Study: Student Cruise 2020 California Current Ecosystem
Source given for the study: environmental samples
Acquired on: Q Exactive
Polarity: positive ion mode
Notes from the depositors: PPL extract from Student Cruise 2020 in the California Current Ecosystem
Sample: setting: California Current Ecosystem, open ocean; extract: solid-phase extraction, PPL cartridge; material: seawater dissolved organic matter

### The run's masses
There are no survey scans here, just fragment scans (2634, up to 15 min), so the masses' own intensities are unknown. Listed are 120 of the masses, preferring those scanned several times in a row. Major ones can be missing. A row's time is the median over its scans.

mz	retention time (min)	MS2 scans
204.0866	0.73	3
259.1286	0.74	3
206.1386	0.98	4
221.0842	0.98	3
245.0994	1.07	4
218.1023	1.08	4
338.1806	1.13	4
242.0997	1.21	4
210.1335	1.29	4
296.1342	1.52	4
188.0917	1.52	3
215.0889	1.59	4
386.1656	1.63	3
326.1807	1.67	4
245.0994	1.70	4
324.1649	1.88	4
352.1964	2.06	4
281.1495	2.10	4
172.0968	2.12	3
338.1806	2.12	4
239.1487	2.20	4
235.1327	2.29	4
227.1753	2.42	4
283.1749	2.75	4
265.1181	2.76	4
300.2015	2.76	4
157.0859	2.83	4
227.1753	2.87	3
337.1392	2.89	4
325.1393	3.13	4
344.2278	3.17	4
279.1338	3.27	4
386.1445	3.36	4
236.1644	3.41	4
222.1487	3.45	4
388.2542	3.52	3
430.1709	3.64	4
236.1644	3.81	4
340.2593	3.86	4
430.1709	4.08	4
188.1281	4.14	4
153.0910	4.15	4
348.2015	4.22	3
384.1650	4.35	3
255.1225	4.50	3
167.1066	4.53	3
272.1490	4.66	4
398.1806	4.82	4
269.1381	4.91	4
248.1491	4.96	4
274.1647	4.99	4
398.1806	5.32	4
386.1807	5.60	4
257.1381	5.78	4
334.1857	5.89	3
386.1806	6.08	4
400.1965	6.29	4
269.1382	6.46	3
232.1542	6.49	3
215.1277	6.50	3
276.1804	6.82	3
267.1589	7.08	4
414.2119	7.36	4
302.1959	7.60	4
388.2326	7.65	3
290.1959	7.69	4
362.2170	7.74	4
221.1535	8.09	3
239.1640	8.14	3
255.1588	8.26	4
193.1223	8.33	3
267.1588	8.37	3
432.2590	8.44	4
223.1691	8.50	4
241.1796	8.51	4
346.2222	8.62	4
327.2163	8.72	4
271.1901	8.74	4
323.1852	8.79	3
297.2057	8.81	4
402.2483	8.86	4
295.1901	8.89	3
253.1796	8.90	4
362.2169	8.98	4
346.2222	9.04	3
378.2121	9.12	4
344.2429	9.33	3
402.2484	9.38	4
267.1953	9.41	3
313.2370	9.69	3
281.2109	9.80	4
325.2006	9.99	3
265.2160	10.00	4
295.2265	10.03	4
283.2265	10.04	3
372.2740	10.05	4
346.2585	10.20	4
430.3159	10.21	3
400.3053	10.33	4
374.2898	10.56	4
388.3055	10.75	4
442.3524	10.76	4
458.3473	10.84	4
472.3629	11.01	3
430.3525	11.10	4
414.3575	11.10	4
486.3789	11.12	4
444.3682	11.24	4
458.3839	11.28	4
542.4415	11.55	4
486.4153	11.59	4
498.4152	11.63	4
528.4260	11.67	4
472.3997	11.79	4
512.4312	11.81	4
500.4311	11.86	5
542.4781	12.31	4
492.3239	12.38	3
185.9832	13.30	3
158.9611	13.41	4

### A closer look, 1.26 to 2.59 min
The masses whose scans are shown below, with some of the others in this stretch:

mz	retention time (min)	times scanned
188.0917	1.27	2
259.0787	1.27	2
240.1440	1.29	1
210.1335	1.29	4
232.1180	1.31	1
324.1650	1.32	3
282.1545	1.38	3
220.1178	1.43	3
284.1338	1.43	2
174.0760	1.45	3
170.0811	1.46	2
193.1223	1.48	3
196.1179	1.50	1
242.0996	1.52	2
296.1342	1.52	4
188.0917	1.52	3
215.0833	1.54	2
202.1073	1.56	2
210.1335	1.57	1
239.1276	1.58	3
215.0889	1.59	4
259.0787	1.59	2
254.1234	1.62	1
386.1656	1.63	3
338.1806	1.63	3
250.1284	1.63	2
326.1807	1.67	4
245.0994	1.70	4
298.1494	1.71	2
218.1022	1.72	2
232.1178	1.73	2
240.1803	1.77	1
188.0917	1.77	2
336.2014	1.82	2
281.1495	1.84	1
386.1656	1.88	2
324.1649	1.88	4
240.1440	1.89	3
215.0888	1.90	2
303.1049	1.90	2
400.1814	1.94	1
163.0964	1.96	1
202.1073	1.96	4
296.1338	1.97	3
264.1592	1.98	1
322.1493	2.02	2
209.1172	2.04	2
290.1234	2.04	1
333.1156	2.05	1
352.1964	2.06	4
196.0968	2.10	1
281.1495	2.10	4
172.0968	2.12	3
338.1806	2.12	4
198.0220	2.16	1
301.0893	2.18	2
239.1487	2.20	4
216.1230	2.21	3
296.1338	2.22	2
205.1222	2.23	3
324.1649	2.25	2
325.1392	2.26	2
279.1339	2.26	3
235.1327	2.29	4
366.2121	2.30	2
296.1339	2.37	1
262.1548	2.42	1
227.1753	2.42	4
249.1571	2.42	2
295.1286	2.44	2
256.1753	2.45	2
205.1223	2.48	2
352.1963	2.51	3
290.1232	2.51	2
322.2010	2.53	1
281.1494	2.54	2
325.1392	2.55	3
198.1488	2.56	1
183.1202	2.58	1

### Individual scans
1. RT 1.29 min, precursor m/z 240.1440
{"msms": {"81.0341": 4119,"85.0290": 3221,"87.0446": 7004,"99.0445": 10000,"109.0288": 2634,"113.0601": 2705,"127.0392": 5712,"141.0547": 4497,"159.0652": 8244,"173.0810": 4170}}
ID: Likely formula C9H18O6 ([M+NH4]+, ion C9H22NO6+).

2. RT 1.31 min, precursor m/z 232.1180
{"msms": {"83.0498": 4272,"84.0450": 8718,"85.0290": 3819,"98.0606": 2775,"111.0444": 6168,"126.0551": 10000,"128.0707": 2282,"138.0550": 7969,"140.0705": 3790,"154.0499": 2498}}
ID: The ion is C10H18NO5+.

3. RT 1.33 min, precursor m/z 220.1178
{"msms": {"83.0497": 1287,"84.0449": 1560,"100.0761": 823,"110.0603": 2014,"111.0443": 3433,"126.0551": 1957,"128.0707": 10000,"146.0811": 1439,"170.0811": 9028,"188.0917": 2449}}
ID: Likely formula C9H17NO5 ([M+H]+, ion C9H18NO5+). Class: Organooxygen compounds.

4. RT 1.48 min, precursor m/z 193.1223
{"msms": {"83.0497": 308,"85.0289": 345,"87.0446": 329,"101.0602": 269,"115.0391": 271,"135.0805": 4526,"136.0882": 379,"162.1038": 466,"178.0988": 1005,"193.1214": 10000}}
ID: Assigned product ions: 135.0805 C9H11O+, 87.0446 C4H7O2+, 85.0289 C4H5O2+, 83.0497 C5H7O+. The ion is C12H17O2+.

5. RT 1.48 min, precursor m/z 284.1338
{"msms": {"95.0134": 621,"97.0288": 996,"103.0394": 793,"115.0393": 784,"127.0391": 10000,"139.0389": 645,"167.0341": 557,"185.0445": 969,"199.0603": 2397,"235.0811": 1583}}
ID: Assigned ions: 235.0811 C9H15O7+, 199.0603 C9H11O5+, 185.0445 C8H9O5+, 127.0391 C6H7O3+, 103.0394 C4H7O3+, 97.0288 C5H5O2+. Likely formula C10H18O8 ([M+NH4]+, ion C10H22NO8+). Class: Organooxygen compounds.
Ranked candidates for C10H18O8 [M+NH4]+: 0.16 COC(=O)C1(OC)CC(O)C(O)C(C(O)CO)O1 (in silico) | 0.04 COC1(C(=O)O)CC(O)CC(C(O)C(O)CO)O1 | 0.80 something else

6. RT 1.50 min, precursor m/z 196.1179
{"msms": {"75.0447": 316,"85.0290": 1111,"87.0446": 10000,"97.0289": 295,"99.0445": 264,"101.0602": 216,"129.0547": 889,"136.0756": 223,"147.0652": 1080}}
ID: The ion is C7H18NO5+. Class: Organooxygen compounds.

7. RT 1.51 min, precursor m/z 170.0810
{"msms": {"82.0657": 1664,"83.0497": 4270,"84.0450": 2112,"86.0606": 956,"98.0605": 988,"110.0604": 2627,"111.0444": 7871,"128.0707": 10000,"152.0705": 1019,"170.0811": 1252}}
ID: Fragment formulas: 128.0707 C6H10NO2+, 111.0444 C6H7O2+, 83.0497 C5H7O+. The ion is C8H12NO3+. May be an in-source fragment.

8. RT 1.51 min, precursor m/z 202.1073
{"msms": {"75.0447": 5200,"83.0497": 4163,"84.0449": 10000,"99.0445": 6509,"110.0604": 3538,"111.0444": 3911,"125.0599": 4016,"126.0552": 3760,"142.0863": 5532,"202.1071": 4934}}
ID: The ion is C9H16NO4+.

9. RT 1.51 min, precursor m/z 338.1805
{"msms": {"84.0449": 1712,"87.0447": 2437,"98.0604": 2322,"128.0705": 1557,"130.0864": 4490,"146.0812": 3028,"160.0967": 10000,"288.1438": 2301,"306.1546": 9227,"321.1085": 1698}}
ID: Likely formula C14H27NO8 ([M+H]+, ion C14H28NO8+). Class: Organooxygen compounds.

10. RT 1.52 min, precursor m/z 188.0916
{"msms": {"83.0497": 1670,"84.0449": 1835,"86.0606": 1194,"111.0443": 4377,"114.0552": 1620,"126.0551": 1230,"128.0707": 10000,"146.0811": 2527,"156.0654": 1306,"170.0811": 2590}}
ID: Assigned product ions: 170.0811 C8H12NO3+, 146.0811 C6H12NO3+, 128.0707 C6H10NO2+, 111.0443 C6H7O2+. The ion is C8H14NO4+. Class: Organooxygen compounds. May be an in-source fragment.

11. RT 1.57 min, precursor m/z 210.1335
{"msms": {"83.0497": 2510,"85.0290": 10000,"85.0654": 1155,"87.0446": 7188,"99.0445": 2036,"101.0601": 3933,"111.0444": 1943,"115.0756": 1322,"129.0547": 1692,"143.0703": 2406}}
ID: Likely formula C8H16O5 ([M+NH4]+, ion C8H20NO5+). Class: Organooxygen compounds.

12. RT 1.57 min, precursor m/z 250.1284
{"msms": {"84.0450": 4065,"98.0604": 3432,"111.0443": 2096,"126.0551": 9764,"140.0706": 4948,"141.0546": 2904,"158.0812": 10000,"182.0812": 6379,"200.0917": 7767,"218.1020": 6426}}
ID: Likely formula C10H19NO6 ([M+H]+, ion C10H20NO6+). Class: Organooxygen compounds.

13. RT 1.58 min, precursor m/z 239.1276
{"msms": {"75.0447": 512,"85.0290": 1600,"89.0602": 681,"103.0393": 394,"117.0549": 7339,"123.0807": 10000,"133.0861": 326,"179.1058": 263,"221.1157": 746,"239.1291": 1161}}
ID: Likely formula C13H18O4 ([M+H]+, ion C13H19O4+).

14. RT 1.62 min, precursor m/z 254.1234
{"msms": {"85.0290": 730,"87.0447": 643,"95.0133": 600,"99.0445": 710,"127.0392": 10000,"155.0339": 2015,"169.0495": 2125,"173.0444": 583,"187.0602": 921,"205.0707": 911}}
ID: Assigned product ions: 169.0495 C8H9O4+, 127.0392 C6H7O3+. Likely formula C9H16O7 ([M+NH4]+, ion C9H20NO7+).

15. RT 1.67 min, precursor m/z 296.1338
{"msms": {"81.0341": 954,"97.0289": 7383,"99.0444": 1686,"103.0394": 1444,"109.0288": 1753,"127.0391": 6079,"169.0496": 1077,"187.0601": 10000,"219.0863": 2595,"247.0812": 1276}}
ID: Likely formula C11H18O8 ([M+NH4]+, ion C11H22NO8+).

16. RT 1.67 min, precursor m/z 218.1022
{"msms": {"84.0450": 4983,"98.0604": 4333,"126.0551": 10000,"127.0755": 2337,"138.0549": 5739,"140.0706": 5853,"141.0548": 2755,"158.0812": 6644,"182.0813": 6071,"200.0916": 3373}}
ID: Assigned ions: 182.0813 C9H12NO3+, 158.0812 C7H12NO3+, 140.0706 C7H10NO2+, 126.0551 C6H8NO2+. The ion is C9H16NO5+.

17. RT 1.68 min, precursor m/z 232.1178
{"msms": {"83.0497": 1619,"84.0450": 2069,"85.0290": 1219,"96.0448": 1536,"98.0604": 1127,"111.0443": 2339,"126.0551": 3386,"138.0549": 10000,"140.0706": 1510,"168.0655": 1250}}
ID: The ion is C10H18NO5+.

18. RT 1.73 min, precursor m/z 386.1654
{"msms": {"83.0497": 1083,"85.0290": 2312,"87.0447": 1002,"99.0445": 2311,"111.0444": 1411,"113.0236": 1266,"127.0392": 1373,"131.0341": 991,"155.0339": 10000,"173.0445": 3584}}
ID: Likely formula C14H24O11 ([M+NH4]+, ion C14H28NO11+). Class: Organooxygen compounds.

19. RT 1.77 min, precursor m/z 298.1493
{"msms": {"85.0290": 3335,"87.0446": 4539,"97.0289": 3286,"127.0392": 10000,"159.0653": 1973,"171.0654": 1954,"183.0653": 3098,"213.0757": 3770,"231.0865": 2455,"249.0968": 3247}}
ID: Likely formula C11H20O8 ([M+NH4]+, ion C11H24NO8+).

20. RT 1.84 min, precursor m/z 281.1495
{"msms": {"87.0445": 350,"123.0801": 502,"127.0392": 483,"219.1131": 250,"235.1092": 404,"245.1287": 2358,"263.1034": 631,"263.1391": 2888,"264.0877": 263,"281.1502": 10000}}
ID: The ion is C14H21N2O4+.

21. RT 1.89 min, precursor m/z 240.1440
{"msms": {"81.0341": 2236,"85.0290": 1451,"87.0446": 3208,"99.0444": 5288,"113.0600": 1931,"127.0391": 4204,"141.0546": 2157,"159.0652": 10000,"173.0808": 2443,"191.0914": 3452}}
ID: Likely formula C9H18O6 ([M+NH4]+, ion C9H22NO6+).

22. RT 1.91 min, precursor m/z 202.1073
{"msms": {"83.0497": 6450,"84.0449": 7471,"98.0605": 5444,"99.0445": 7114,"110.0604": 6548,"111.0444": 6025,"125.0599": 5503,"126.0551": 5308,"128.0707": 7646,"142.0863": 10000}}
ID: The ion is C9H16NO4+. May be an in-source fragment.

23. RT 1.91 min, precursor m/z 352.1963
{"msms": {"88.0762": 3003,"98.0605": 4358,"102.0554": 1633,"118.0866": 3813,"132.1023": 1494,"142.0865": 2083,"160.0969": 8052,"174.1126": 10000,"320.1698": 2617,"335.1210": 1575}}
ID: Likely formula C15H29NO8 ([M+H]+, ion C15H30NO8+). Class: Organooxygen compounds.

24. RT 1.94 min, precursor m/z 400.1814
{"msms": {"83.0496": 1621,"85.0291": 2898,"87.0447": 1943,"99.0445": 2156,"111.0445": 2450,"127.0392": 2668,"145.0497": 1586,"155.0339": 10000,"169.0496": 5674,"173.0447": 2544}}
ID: Fragments: 169.0496 C8H9O4+, 155.0339 C7H7O4+, 127.0392 C6H7O3+, 85.0291 C4H5O2+. Likely formula C15H26O11 ([M+NH4]+, ion C15H30NO11+). Class: Organooxygen compounds.

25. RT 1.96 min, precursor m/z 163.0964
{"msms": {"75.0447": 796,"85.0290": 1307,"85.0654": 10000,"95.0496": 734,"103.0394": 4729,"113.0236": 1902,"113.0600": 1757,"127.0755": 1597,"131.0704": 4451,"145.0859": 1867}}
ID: Likely formula C7H14O4 ([M+H]+, ion C7H15O4+).
Ranked candidates for C7H14O4 [M+H]+: 0.10 methyl 2,3-dihydroxyhexanoate, CCCC(O)C(O)C(=O)OC | 0.90 something else

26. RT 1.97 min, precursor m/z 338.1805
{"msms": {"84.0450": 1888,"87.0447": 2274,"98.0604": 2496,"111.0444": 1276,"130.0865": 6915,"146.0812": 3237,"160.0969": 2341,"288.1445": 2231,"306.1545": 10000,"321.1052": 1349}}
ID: Likely formula C14H27NO8 ([M+H]+, ion C14H28NO8+). Class: Organooxygen compounds.

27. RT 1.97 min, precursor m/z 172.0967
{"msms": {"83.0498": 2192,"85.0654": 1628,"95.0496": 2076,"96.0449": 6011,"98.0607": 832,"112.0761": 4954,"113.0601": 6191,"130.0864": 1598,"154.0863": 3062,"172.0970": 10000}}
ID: The ion is C8H14NO3+.

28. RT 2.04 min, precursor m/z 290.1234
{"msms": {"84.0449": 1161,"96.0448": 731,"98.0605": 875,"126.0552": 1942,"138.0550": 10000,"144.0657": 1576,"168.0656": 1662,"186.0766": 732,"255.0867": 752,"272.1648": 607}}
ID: Peaks explained: 168.0656 C8H10NO3+, 144.0657 C6H10NO3+, 138.0550 C7H8NO2+, 126.0552 C6H8NO2+. The ion is C12H20NO7+. Class: Organooxygen compounds.

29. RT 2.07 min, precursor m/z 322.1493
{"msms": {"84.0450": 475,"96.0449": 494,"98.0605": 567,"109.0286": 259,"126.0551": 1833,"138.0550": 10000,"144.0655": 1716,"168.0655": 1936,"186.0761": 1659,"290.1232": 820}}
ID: Likely formula C13H23NO8 ([M+H]+, ion C13H24NO8+).

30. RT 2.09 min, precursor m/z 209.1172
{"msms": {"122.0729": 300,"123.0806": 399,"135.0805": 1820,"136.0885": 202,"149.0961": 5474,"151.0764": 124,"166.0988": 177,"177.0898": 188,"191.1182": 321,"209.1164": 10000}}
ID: Likely formula C12H16O3 ([M+H]+, ion C12H17O3+).

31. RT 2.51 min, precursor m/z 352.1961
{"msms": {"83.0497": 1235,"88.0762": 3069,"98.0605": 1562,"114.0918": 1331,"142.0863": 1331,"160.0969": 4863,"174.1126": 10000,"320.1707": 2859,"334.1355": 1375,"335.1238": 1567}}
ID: Peaks explained: 174.1126 C8H16NO3+, 160.0969 C7H14NO3+, 88.0762 C4H10NO+. Likely formula C15H29NO8 ([M+H]+, ion C15H30NO8+). Class: Organooxygen compounds.

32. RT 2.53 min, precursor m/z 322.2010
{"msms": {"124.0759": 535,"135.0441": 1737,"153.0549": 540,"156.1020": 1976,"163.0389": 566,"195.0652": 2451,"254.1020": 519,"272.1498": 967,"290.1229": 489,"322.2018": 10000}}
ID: The ion is C18H28NO4+.

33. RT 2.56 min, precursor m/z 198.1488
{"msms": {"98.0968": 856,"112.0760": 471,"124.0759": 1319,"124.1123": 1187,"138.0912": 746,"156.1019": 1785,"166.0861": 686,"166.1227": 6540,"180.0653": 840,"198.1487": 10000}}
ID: The ion is C11H20NO2+.

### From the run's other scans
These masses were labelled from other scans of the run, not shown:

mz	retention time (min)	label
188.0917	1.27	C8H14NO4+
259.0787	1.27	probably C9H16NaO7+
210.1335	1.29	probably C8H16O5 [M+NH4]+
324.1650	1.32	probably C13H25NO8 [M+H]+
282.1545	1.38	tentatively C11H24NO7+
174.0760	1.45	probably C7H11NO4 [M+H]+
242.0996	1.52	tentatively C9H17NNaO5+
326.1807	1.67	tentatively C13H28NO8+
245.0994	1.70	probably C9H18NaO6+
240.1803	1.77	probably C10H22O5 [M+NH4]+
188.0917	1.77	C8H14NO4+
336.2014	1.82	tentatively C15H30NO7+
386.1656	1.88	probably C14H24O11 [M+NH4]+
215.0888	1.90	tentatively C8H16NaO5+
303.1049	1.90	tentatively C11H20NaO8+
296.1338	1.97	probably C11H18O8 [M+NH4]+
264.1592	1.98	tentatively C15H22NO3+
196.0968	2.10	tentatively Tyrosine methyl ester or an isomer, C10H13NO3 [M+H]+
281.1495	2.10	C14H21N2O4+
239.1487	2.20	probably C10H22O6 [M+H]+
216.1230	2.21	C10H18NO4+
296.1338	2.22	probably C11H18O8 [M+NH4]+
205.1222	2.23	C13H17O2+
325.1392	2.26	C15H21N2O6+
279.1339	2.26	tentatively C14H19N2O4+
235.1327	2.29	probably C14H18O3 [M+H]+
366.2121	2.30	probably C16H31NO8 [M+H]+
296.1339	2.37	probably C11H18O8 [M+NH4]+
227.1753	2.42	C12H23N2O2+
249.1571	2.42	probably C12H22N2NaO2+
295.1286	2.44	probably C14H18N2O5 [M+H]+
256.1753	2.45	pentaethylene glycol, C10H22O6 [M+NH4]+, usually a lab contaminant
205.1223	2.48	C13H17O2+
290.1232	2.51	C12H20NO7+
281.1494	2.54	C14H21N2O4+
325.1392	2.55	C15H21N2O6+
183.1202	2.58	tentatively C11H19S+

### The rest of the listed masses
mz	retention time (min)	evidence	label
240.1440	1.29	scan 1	probably C9H18O6 [M+NH4]+
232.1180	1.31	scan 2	C10H18NO5+
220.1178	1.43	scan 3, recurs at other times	probably C9H17NO5 [M+H]+ (perhaps background, or a peak's tail)
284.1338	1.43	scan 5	probably C10H18O8 [M+NH4]+
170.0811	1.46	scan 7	C8H12NO3+
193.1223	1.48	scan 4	C12H17O2+
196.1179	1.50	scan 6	C7H18NO5+
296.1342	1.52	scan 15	probably C11H18O8 [M+NH4]+
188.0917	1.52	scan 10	C8H14NO4+
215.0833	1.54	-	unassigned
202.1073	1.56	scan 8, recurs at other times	C9H16NO4+ (perhaps background, or a peak's tail)
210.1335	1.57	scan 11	probably C8H16O5 [M+NH4]+
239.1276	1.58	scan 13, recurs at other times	probably C13H18O4 [M+H]+ (perhaps background, or a peak's tail)
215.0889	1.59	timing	probably [M+Na]+ of the molecule that gives 210.1335 (C8H16O5)
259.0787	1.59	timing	probably [M+Na]+ of the molecule that gives 254.1234 (C9H16O7)
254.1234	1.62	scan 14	probably C9H16O7 [M+NH4]+
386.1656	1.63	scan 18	probably C14H24O11 [M+NH4]+
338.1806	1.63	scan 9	probably C14H27NO8 [M+H]+
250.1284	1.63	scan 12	probably C10H19NO6 [M+H]+
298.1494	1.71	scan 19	probably C11H20O8 [M+NH4]+
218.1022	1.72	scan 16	C9H16NO5+
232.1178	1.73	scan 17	C10H18NO5+
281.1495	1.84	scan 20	C14H21N2O4+
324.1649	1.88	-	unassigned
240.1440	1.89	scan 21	probably C9H18O6 [M+NH4]+
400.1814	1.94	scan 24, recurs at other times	probably C15H26O11 [M+NH4]+ (perhaps background, or a peak's tail)
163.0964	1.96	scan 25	probably C7H14O4 [M+H]+
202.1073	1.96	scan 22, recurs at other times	C9H16NO4+ (perhaps background, or a peak's tail)
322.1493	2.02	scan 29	probably C13H23NO8 [M+H]+
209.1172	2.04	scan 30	probably C12H16O3 [M+H]+
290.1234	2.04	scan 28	C12H20NO7+
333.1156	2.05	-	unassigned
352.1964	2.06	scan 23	probably C15H29NO8 [M+H]+
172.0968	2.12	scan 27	C8H14NO3+
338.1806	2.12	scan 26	probably C14H27NO8 [M+H]+
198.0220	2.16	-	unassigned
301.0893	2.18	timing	probably [M+Na]+ of the molecule that gives 296.1338 (C11H18O8)
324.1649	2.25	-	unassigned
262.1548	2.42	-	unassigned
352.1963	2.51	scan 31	probably C15H29NO8 [M+H]+
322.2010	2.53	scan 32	C18H28NO4+
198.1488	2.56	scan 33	C11H20NO2+

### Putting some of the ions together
- At 1.57 min, 2 masses probably come from one molecule, C8H16O5: 210.1335 [M+NH4]+ and 215.0889 [M+Na]+.
- At 1.62 min, 2 masses probably come from one molecule, C9H16O7: 254.1234 [M+NH4]+ and 259.0787 [M+Na]+.
- At 2.22 min, 2 masses probably come from one molecule, C11H18O8: 296.1338 [M+NH4]+ and 301.0893 [M+Na]+.